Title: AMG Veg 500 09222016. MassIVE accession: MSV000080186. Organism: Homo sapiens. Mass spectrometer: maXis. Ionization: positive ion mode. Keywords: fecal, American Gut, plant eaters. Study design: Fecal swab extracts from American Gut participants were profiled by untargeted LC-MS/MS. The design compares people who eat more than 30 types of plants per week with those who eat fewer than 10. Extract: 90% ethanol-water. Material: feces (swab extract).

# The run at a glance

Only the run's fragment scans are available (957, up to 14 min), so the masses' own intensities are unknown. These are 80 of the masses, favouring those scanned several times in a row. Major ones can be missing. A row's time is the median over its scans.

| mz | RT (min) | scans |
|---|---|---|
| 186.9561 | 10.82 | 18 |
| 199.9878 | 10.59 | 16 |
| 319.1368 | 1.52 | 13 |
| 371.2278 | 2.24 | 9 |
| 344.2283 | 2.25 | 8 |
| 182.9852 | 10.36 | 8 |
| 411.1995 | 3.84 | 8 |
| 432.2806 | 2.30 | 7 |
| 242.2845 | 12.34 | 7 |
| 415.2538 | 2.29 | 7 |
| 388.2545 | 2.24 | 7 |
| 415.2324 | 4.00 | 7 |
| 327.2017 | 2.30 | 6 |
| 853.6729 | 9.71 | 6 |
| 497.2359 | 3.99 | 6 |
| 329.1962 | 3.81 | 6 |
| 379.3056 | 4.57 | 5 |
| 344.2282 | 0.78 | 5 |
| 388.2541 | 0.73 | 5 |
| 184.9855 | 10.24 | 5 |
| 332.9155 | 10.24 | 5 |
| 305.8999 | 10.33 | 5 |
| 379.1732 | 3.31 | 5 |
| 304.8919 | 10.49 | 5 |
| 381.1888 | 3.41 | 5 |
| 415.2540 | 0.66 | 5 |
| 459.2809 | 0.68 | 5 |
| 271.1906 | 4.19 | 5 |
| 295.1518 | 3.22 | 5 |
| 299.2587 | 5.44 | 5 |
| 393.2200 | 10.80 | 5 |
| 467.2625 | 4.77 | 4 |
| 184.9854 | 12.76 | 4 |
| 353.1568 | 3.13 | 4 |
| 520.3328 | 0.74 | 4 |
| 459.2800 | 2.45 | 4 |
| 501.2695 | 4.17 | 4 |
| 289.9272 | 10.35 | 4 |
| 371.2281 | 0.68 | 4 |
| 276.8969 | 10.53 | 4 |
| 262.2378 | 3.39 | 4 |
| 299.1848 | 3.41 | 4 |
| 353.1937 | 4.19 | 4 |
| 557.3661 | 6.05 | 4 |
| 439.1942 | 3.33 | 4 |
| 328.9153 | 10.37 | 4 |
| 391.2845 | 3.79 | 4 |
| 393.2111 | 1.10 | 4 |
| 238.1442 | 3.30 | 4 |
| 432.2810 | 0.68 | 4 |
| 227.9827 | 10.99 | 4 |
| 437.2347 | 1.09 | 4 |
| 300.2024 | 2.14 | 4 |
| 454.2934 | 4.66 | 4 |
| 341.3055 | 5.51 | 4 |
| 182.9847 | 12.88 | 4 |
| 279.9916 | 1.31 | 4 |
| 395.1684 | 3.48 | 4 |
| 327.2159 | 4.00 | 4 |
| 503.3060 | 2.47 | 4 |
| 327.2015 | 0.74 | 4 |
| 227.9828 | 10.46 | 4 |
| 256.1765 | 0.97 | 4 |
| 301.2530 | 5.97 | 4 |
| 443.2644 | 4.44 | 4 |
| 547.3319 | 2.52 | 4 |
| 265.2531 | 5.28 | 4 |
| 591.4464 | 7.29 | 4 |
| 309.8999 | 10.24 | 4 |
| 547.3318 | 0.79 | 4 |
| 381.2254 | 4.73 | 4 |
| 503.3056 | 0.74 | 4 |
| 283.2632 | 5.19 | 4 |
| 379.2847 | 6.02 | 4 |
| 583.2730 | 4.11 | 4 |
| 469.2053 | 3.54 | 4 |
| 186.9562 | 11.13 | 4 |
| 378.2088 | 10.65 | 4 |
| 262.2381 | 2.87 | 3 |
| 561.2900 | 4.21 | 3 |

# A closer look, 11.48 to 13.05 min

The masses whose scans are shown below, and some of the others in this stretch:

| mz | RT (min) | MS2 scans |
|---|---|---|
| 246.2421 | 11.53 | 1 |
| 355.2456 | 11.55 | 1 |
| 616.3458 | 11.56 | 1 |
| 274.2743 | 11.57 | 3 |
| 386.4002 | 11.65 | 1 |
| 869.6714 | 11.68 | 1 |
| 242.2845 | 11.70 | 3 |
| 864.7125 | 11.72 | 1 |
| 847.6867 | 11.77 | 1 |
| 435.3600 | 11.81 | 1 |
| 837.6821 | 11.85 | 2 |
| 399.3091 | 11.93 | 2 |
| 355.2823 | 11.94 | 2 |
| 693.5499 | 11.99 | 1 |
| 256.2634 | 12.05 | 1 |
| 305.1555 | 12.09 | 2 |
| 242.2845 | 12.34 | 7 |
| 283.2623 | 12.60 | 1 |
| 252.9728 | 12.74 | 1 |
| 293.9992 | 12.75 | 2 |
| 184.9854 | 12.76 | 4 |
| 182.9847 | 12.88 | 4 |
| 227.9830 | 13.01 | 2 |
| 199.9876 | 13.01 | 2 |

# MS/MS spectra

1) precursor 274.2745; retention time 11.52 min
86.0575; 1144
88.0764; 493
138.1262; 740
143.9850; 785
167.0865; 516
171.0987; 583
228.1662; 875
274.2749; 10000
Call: Tentative composition C16H36NO2+.

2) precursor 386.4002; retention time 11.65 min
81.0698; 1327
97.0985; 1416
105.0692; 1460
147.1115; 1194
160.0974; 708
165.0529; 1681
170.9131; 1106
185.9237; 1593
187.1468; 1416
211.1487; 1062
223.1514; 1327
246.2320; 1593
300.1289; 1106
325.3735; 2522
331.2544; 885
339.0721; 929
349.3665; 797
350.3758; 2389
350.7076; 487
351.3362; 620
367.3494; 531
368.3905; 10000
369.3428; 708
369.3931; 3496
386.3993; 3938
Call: Small ions: 147.1115 C6H15N2O2+, 105.0692 C8H9+, 81.0698 C6H9+. No confident formula. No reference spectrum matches.

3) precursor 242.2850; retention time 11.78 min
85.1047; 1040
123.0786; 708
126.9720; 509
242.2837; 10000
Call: Tentative composition C16H36N+.

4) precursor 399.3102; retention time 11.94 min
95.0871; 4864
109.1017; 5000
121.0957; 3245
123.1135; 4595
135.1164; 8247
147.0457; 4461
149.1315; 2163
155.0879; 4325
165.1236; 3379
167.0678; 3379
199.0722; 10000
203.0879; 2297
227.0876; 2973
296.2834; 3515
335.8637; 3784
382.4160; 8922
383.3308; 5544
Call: Small ions: 149.1315 C11H17+, 135.1164 C10H15+, 109.1017 C8H13+. No confident formula. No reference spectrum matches.

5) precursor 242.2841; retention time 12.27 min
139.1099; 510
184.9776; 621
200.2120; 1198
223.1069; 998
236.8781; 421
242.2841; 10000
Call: Ion formula C16H36N+; adduct and structure open.

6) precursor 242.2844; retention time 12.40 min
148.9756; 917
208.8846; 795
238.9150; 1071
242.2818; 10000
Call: Ion formula C16H36N+; adduct and structure open.

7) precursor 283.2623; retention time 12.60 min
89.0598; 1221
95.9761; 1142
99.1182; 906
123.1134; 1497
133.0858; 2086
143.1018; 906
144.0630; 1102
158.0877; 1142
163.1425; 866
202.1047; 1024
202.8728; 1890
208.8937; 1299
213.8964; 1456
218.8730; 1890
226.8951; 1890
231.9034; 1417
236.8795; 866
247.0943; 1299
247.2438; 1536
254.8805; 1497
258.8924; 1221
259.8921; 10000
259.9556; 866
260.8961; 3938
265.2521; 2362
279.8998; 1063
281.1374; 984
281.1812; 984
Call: Neutral losses: H2O to 265.2521. Tentative composition C18H35O2+. Much of the strong signal is not assigned to this ion.

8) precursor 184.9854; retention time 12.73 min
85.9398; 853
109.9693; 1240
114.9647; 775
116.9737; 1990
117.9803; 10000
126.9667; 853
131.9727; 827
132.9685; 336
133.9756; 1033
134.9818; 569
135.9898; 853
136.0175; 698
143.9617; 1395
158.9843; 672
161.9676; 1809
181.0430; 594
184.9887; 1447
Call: Likely inorganic or metal-containing ion.

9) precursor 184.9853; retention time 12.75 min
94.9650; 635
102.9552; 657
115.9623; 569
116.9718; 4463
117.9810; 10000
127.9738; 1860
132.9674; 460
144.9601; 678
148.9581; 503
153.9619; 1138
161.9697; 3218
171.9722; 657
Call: Likely inorganic or metal-containing ion.

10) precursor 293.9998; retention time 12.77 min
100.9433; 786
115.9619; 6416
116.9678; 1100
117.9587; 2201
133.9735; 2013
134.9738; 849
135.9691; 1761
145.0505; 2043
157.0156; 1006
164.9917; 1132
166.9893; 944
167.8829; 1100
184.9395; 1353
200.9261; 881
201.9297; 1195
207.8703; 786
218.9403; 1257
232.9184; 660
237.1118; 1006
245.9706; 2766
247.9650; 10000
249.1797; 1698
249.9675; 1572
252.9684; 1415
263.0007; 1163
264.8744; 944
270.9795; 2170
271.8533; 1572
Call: Likely inorganic or metal-containing ion.

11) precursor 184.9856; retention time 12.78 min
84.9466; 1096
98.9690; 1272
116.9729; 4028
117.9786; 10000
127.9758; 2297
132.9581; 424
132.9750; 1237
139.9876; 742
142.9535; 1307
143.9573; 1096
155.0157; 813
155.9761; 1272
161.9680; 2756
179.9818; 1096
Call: Likely inorganic or metal-containing ion.

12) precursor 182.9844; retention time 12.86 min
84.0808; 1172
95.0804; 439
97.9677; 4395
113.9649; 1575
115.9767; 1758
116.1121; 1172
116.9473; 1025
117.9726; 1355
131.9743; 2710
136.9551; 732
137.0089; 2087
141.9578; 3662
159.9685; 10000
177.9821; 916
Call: Likely inorganic or metal-containing ion.

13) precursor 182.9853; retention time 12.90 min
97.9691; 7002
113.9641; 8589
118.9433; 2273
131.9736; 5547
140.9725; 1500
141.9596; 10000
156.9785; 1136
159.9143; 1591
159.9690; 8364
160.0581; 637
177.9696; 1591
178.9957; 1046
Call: Likely inorganic or metal-containing ion.

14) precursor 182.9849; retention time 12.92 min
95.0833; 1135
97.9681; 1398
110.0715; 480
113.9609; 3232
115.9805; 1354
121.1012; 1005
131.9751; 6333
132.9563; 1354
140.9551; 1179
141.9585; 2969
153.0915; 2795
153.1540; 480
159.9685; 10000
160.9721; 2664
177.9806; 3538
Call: Likely inorganic or metal-containing ion.

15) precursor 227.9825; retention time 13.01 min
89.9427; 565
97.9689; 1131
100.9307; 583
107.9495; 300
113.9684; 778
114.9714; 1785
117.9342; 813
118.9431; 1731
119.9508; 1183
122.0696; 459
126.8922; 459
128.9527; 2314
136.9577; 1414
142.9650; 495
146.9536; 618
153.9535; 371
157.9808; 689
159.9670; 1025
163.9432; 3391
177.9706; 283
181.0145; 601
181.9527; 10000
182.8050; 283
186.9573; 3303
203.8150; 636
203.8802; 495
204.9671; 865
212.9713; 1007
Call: Likely inorganic or metal-containing ion.

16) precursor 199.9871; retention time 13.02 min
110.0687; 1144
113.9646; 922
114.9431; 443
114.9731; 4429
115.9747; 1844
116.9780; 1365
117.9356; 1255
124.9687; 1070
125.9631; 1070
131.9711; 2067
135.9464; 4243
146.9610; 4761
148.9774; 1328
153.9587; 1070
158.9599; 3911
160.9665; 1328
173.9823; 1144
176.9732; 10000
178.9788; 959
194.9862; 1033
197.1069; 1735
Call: Likely inorganic or metal-containing ion.

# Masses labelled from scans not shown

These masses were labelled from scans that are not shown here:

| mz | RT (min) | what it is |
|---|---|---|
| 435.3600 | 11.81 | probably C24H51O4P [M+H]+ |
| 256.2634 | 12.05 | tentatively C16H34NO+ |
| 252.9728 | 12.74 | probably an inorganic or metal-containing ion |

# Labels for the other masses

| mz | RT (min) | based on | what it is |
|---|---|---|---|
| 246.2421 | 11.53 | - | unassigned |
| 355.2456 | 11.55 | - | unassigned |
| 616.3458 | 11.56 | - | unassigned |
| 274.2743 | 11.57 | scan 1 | tentatively C16H36NO2+ |
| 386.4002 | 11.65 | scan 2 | unassigned |
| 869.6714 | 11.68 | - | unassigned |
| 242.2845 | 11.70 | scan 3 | tentatively C16H36N+ |
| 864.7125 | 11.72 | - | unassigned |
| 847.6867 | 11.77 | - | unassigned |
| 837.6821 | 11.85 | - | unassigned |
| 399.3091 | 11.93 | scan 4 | unassigned |
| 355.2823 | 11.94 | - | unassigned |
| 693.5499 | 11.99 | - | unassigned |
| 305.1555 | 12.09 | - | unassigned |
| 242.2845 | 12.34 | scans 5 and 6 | probably C16H36N+ |
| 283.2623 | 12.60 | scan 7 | tentatively C18H35O2+ (the spectrum may be mixed) |
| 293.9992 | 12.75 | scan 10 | probably an inorganic or metal-containing ion |
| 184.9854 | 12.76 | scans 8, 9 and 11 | probably an inorganic or metal-containing ion |
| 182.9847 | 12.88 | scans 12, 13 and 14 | probably an inorganic or metal-containing ion |
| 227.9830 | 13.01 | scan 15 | probably an inorganic or metal-containing ion |
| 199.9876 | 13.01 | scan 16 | probably an inorganic or metal-containing ion |